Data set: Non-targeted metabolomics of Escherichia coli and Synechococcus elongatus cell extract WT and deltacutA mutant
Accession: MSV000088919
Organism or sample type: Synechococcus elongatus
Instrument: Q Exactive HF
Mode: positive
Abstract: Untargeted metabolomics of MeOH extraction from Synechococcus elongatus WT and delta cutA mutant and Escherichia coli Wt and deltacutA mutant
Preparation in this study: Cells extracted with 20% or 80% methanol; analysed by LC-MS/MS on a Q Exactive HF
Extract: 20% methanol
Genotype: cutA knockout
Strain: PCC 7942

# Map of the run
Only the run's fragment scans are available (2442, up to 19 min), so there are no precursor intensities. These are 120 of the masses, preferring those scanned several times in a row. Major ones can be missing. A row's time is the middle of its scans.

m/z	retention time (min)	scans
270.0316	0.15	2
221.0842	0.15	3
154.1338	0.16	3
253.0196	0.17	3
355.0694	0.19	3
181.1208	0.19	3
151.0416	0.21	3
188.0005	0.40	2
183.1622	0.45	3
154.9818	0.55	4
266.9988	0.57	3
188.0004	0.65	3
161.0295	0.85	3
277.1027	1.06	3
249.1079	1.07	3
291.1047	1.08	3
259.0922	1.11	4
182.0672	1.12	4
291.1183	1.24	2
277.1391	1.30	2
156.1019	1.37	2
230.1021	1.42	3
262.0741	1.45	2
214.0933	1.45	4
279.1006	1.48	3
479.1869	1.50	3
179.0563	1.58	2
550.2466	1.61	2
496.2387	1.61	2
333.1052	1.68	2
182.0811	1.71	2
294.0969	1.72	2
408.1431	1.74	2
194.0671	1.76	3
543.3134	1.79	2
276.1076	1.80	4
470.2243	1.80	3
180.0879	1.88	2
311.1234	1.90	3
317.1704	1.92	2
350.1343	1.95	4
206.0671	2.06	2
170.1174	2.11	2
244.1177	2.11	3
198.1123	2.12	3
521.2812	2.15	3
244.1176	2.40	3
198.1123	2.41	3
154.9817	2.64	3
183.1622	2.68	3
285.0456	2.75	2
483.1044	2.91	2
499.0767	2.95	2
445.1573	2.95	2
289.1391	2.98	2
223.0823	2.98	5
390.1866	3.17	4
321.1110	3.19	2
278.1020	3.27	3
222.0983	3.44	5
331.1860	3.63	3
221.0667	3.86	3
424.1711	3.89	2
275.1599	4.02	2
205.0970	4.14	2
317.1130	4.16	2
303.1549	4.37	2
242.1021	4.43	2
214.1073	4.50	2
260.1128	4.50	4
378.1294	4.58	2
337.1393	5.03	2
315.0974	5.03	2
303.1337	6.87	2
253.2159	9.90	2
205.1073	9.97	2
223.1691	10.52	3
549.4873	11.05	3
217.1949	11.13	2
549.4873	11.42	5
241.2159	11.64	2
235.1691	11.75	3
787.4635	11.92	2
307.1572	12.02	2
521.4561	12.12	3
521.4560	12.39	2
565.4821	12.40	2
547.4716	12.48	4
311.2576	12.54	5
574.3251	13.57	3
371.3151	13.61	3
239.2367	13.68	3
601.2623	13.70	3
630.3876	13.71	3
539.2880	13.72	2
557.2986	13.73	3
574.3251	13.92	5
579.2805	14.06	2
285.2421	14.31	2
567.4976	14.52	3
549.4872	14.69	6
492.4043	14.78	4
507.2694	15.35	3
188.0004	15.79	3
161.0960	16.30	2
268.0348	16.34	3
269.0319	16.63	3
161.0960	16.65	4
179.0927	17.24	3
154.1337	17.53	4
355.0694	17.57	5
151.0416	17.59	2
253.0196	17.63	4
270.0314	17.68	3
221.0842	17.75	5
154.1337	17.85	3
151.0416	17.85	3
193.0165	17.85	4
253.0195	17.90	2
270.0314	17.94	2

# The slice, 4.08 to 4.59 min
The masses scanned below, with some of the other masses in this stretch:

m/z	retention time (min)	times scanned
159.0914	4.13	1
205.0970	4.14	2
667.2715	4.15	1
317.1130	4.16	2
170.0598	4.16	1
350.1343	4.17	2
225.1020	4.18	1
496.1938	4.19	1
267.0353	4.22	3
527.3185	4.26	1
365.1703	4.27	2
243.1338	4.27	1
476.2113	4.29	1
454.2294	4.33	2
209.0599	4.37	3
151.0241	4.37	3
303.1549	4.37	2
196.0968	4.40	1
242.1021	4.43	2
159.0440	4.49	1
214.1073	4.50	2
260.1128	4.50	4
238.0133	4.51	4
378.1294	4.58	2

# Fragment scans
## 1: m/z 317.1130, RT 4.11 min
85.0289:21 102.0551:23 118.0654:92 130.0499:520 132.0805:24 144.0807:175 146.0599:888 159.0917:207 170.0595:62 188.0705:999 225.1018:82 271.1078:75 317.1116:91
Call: [M+H-H2O]+ of C16H18N2O6; best candidate, uncertain: O=C(O)CCC(NC(Cc1c[nH]c2ccccc12)C(=O)O)C(=O)O. (p = 0.54).
Fragment ions:
  317.1116: C16H17N2O5+ precursor
  271.1078: C15H15N2O3+ (loss of CH2O2)
  225.1018: C14H13N2O+ (loss of C2H4O4)
  188.0705: C11H10NO2+ (loss of C5H7NO3)
  170.0595: C11H8NO+ (loss of C5H9NO4)
  159.0917: C10H11N2+ (loss of C6H6O5)
  146.0599: C9H8NO+ (loss of C7H9NO4)
  144.0807: C10H10N+ (loss of C6H7NO5)
  130.0499: C5H8NO3+ (loss of C11H9NO2)
  118.0654: C8H8N+ (loss of C8H9NO5)
Ranked candidates for C16H18N2O6 [M+H-H2O]+:
  O=C(O)CCC(NC(Cc1c[nH]c2ccccc12)C(=O)O)C(=O)O (0.54)
  O=C(CCC(O)C(=O)O)NC(Cc1c[nH]c2ccccc12)C(=O)O (0.09)
  something else (0.37)

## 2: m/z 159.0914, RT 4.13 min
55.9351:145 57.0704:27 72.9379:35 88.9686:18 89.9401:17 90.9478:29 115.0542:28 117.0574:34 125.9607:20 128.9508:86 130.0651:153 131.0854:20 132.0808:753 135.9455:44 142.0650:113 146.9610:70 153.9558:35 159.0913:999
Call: Likely formula C10H10N2 ([M+H]+, ion C10H11N2+). (p = 0.79).
Fragment ions:
  159.0913: C10H11N2+ precursor
  142.0650: C10H8N+ (loss of NH3)
  132.0808: C9H10N+ (loss of HCN)
  130.0651: C9H8N+ (loss of CH3N)
Ranked candidates for C10H10N2 [M+H]+:
  1,2,3,4-tetrahydropyrrolo[2,3-b]indole, c1ccc2c3c([nH]c2c1)NCC3 (0.15)
  something else (0.85)

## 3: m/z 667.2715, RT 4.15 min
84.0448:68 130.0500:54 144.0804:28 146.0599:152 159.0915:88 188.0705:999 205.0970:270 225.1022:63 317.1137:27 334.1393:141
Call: Ion formula C32H39N6O10+; adduct and structure open. (p = 1.00).
Fragment ions:
  334.1393: C16H20N3O5+
  225.1022: C14H13N2O+
  205.0970: C11H13N2O2+
  188.0705: C11H10NO2+
  159.0915: C10H11N2+
  146.0599: C9H8NO+
  130.0500: C5H8NO3+
  84.0448: C4H6NO+

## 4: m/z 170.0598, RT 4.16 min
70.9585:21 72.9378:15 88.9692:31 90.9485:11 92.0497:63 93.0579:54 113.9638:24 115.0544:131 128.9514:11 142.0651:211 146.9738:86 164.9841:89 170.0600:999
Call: Ion formula C11H8NO+; adduct and structure open.

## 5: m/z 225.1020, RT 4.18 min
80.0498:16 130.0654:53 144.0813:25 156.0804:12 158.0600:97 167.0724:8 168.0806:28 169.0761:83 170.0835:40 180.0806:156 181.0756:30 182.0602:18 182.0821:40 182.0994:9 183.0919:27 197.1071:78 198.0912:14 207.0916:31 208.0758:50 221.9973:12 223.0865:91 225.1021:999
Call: Ion formula C14H13N2O+; adduct and structure open. (p = 1.00).
Fragment ions:
  225.1021: C14H13N2O+ precursor
  208.0758: C14H10NO+ (loss of NH3)
  207.0916: C14H11N2+ (loss of H2O)
  198.0912: C13H12NO+ (loss of HCN)
  197.1071: C13H13N2+ (loss of CO)
  183.0919: C12H11N2+ (loss of C2H2O)
  182.0602: C12H8NO+ (loss of C2H5N)
  181.0756: C12H9N2+ (loss of C2H4O)
  180.0806: C13H10N+ (loss of CH3NO)
  170.0835: C11H10N2+•
  169.0761: C11H9N2+ (loss of C3H4O)
  168.0806: C12H10N+ (loss of C2H3NO)
  158.0600: C10H8NO+ (loss of C4H5N)
  156.0804: C11H10N+ (loss of C3H3NO)
  144.0813: C10H10N+ (loss of C4H3NO)
  130.0654: C9H8N+ (loss of C5H5NO)
  80.0498: C5H6N+ (loss of C9H7NO)

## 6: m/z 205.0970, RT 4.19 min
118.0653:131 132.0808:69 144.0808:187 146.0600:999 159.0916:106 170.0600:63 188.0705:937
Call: Tryptophan, C11H12N2O2, [M+H]+, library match (level 2). SMILES NC(Cc1c[nH]c2ccccc12)C(=O)O The spectrum does not separate it from O=C(O)CNCc1c[nH]c2ccccc12.
Fragment ions:
  188.0705: C11H10NO2+ (loss of NH3)
  170.0600: C11H8NO+ (loss of H2O + NH3)
  159.0916: C10H11N2+ (loss of CH2O2)
  146.0600: C9H8NO+ (loss of C2H5NO)
  144.0808: C10H10N+ (loss of CH3NO2)
  132.0808: C9H10N+ (loss of C2H3NO2)
  118.0653: C8H8N+ (loss of C3H5NO2)

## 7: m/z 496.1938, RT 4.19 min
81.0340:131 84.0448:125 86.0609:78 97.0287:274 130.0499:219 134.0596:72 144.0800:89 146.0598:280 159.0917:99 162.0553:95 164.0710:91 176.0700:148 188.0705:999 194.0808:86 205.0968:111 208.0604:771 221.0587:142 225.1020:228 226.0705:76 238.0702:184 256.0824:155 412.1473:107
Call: Likely formula C22H29N3O10 ([M+H]+, ion C22H30N3O10+). (p = 0.98).
Fragment ions:
  412.1473: C18H24N2O9+•
  256.0824: C11H14NO6+
  238.0702: C11H12NO5+
  226.0705: C10H12NO5+
  225.1020: C14H13N2O+
  221.0587: C13H7N3O+•
  208.0604: C10H10NO4+
  205.0968: C11H13N2O2+
  194.0808: C10H12NO3+
  188.0705: C11H10NO2+
  176.0700: C10H10NO2+
  164.0710: C9H10NO2+
  162.0553: C9H8NO2+
  159.0917: C10H11N2+
  146.0598: C9H8NO+
  144.0800: C10H10N+
  134.0596: C8H8NO+
  130.0499: C5H8NO3+
  97.0287: C5H5O2+
  86.0609: C4H8NO+
  84.0448: C4H6NO+
  81.0340: C5H5O+
Ranked candidates for C22H29N3O10 [M+H]+:
  O=C(CCC(NCC(=O)C(O)C(O)C(O)CO)C(=O)O)NC(Cc1c[nH]c2ccccc12)C(=O)O (in silico) (0.09)
  O=C(CCC(NCC1(O)OC(CO)C(O)C1O)C(=O)O)NC(Cc1c[nH]c2ccccc12)C(=O)O (in silico) (0.04)
  something else (0.87)

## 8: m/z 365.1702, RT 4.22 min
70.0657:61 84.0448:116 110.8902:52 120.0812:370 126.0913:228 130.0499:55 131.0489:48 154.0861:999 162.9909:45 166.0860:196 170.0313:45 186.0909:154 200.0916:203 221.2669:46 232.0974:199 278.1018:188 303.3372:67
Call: Likely formula C18H24N2O6 ([M+H]+, ion C18H25N2O6+). (p = 0.99).
Fragment ions:
  278.1018: C14H16NO5+ (loss of C4H9NO)
  232.0974: C13H14NO3+ (loss of C5H11NO3)
  200.0916: C9H14NO4+ (loss of C9H11NO2)
  186.0909: C12H12NO+ (loss of C6H13NO5)
  166.0860: C9H12NO2+ (loss of C9H13NO4)
  154.0861: C8H12NO2+
  131.0489: C9H7O+
  130.0499: C5H8NO3+
  126.0913: C7H12NO+
  120.0812: C8H10N+
  84.0448: C4H6NO+
  70.0657: C4H8N+
Ranked candidates for C18H24N2O6 [M+H]+:
  CC(C)C(=O)NC(CCC(=O)NC(Cc1ccccc1)C(=O)O)C(=O)O (in silico) (0.16)
  CCCC(=O)NC(CCC(=O)NC(Cc1ccccc1)C(=O)O)C(=O)O (in silico) (0.06)
  something else (0.78)

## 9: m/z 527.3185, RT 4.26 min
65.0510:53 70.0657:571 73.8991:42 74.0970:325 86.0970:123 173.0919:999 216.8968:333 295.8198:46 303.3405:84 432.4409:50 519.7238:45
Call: By mass alone: 173.0919 C7H13N2O3+, 74.0970 C4H12N+.

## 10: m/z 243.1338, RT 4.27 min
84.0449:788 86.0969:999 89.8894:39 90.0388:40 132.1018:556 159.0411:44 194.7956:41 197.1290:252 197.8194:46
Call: Ion formula C11H19N2O4+; adduct and structure open. (p = 1.00).
Fragment ions:
  197.1290: C10H17N2O2+ (loss of CH2O2)
  159.0411: C5H7N2O4+ (loss of C6H12)
  132.1018: C6H14NO2+ (loss of C5H5NO2)
  86.0969: C5H12N+ (loss of C6H7NO4)
  84.0449: C4H6NO+ (loss of C7H13NO3)

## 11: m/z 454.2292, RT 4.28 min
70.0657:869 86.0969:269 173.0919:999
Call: Best ion formula, uncertain: C20H32N5O7+. (p = 0.56).
Fragment ions:
  173.0919: C7H13N2O3+
  86.0969: C5H12N+
  70.0657: C4H8N+

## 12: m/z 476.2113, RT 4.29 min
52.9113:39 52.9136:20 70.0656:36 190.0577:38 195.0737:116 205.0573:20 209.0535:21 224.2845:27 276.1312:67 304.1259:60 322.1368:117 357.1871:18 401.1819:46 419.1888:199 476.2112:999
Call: Likely formula C20H31N5O7 ([M+Na]+, ion C20H31N5NaO7+). (p = 0.91). Likely class: Polypeptides.
Fragment ions:
  476.2112: C20H31N5NaO7+ precursor
  401.1819: C20H25N4O5+
  304.1259: C10H18N5O6+ (loss of C10H13NaO)
  209.0535: C7H10N2NaO4+
  205.0573: C5H9N4O5+
  195.0737: C7H12N2NaO3+
  70.0656: C4H8N+

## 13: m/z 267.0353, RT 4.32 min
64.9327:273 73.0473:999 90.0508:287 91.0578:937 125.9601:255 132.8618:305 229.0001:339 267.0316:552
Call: Likely siloxane background ion. This scan alone may not settle the call. (p = 0.93)

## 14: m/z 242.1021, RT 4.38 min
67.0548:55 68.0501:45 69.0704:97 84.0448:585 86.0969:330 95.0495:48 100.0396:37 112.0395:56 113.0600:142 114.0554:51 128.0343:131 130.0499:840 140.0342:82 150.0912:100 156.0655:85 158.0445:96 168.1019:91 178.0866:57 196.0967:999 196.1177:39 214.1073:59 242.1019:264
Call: Ion formula C11H16NO5+; adduct and structure open. (p = 1.00).
Fragment ions:
  242.1019: C11H16NO5+ precursor
  214.1073: C10H16NO4+ (loss of CO)
  196.0967: C10H14NO3+ (loss of CH2O2)
  178.0866: C10H12NO2+ (loss of CH2O2 + H2O)
  168.1019: C9H14NO2+ (loss of C2H2O3)
  158.0445: C6H8NO4+ (loss of C5H8O)
  156.0655: C7H10NO3+ (loss of C4H6O2)
  150.0912: C9H12NO+ (loss of C2H4O4)
  140.0342: C6H6NO3+ (loss of C5H10O2)
  130.0499: C5H8NO3+ (loss of C6H8O2)
  128.0343: C5H6NO3+ (loss of C6H10O2)
  114.0554: C5H8NO2+ (loss of C6H8O3)
  113.0600: C6H9O2+ (loss of C5H7NO3)
  112.0395: C5H6NO2+ (loss of C6H10O3)
  95.0495: C6H7O+ (loss of C5H9NO4)
  86.0969: C5H12N+ (loss of C6H4O5)
  84.0448: C4H6NO+ (loss of C7H10O4)
  69.0704: C5H9+ (loss of C6H7NO5)
  68.0501: C4H6N+ (loss of C7H10O5)
  67.0548: C5H7+ (loss of C6H9NO5)

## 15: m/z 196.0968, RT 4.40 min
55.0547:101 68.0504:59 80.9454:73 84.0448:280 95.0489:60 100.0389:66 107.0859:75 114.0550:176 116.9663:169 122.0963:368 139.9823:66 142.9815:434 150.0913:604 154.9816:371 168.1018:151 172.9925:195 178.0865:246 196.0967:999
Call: Ion formula C10H14NO3+; adduct and structure open. (p = 1.00). Likely class: Carboxylic acids and derivatives.
Fragment ions:
  196.0967: C10H14NO3+ precursor
  178.0865: C10H12NO2+ (loss of H2O)
  168.1018: C9H14NO2+ (loss of CO)
  150.0913: C9H12NO+ (loss of CH2O2)
  122.0963: C8H12N+ (loss of C2H2O3)
  114.0550: C5H8NO2+ (loss of C5H6O)
  107.0859: C8H11+ (loss of C2H3NO3)
  100.0389: C4H6NO2+ (loss of C6H8O)
  95.0489: C6H7O+ (loss of C4H7NO2)
  84.0448: C4H6NO+ (loss of C6H8O2)
  68.0504: C4H6N+ (loss of C6H8O3)
  55.0547: C4H7+ (loss of C6H7NO3)

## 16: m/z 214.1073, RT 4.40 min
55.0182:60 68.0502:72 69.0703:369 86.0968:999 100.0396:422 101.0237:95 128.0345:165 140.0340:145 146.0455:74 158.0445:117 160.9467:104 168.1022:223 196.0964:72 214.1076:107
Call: Ion formula C10H16NO4+; adduct and structure open. (p = 1.00).
Fragment ions:
  214.1076: C10H16NO4+ precursor
  196.0964: C10H14NO3+ (loss of H2O)
  168.1022: C9H14NO2+ (loss of CH2O2)
  158.0445: C6H8NO4+ (loss of C4H8)
  146.0455: C5H8NO4+ (loss of C5H8)
  140.0340: C6H6NO3+ (loss of C4H10O)
  128.0345: C5H6NO3+ (loss of C5H10O)
  101.0237: C4H5O3+ (loss of C6H11NO)
  100.0396: C4H6NO2+ (loss of C6H10O2)
  86.0968: C5H12N+ (loss of C5H4O4)
  69.0703: C5H9+ (loss of C5H7NO4)
  68.0502: C4H6N+ (loss of C6H10O4)
  55.0182: C3H3O+ (loss of C7H13NO3)

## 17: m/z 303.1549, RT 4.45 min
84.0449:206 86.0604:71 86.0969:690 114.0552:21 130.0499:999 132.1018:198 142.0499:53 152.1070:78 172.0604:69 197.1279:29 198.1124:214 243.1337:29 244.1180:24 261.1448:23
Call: Likely formula C13H22N2O6 ([M+H]+, ion C13H23N2O6+). (p = 1.00).
Fragment ions:
  198.1124: C10H16NO3+ (loss of C3H7NO3)
  172.0604: C7H10NO4+ (loss of C6H13NO2)
  152.1070: C9H14NO+ (loss of C4H9NO5)
  142.0499: C6H8NO3+ (loss of C7H15NO3)
  132.1018: C6H14NO2+ (loss of C7H9NO4)
  130.0499: C5H8NO3+ (loss of C8H15NO3)
  86.0969: C5H12N+
  86.0604: C4H8NO+
  84.0449: C4H6NO+
Ranked candidates for C13H22N2O6 [M+H]+:
  CC(=O)NC(CCC(=O)NC(CC(C)C)C(=O)O)C(=O)O (in silico) (0.19)
  something else (0.81)

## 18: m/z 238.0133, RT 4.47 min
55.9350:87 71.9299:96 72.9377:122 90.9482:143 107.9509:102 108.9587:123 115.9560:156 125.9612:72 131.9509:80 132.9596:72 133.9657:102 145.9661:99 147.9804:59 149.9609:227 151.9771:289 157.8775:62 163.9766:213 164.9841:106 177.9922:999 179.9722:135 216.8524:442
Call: Likely inorganic or metal-containing ion. (p = 0.80)

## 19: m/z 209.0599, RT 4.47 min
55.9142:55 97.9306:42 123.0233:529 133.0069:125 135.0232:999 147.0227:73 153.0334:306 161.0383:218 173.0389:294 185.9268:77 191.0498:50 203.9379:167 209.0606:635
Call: Formula only (level 4): ion C14H9O2+; adduct uncertain.

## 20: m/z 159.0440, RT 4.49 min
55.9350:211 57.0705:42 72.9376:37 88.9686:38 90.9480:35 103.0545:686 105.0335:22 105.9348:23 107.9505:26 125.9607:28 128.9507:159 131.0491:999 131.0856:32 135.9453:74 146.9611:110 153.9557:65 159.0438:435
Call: Ion formula C10H7O2+; adduct and structure open. (p = 1.00).
Fragment ions:
  159.0438: C10H7O2+ precursor
  131.0491: C9H7O+ (loss of CO)
  103.0545: C8H7+ (loss of C2O2)
Ranked candidates for C10H6O2 [M+H]+:
  1,2-Naphthoquinone, O=C1C=Cc2ccccc2C1=O (0.21)
  1,4-Naphthoquinone, O=C1C=CC(=O)c2ccccc21 (0.07)
  3-methylideneindene-1,2-dione, C=C1C(=O)C(=O)c2ccccc21 (0.05)
  something else (0.67)

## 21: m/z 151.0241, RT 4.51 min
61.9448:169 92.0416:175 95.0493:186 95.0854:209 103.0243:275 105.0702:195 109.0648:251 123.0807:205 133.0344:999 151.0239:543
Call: Unassigned.

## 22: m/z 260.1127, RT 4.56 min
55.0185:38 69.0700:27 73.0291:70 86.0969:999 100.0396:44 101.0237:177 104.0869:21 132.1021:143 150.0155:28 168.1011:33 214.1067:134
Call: Likely formula C11H17NO6 ([M+H]+, ion C11H18NO6+). (p = 0.99).
Fragment ions:
  214.1067: C10H16NO4+ (loss of CH2O2)
  132.1021: C6H14NO2+ (loss of C5H4O4)
  101.0237: C4H5O3+ (loss of C7H13NO3)
  100.0396: C4H6NO2+ (loss of C7H12O4)
  86.0969: C5H12N+ (loss of C6H6O6)
  73.0291: C3H5O2+ (loss of C8H13NO4)

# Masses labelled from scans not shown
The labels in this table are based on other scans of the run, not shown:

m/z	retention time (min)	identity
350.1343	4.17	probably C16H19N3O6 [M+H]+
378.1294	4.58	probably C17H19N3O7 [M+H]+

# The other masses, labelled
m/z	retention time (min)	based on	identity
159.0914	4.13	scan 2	probably C10H10N2 [M+H]+
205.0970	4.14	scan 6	putatively Tryptophan or an isomer, C11H12N2O2 [M+H]+
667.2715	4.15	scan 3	C32H39N6O10+
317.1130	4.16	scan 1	tentatively O=C(O)CCC(NC(Cc1c[nH]c2ccccc12)C(=O)O)C(=O)O, C16H18N2O6 [M+H-H2O]+
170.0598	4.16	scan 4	probably C11H8NO+
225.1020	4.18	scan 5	C14H13N2O+
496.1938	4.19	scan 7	probably C22H29N3O10 [M+H]+
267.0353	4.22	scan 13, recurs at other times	probably a siloxane background ion (perhaps background, or a peak's tail)
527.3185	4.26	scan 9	not assigned
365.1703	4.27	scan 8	probably C18H24N2O6 [M+H]+
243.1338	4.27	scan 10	C11H19N2O4+
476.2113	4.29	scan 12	probably C20H31N5O7 [M+Na]+
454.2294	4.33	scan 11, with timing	probably [M+H]+ of the molecule that gives 476.2113 (C20H31N5O7)
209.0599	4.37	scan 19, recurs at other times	C14H9O2+ (perhaps background, or a peak's tail)
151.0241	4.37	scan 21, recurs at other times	not assigned (perhaps background, or a peak's tail)
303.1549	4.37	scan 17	probably C13H22N2O6 [M+H]+
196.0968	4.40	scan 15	C10H14NO3+
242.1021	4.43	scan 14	C11H16NO5+
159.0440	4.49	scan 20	C10H7O2+
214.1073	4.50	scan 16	C10H16NO4+
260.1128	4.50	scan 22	probably C11H17NO6 [M+H]+
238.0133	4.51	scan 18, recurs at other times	probably an inorganic or metal-containing ion (perhaps background, or a peak's tail)

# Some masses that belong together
- At 4.29 min, 2 masses probably come from one molecule, C20H31N5O7: 476.2113 [M+Na]+ and 454.2294 [M+H]+.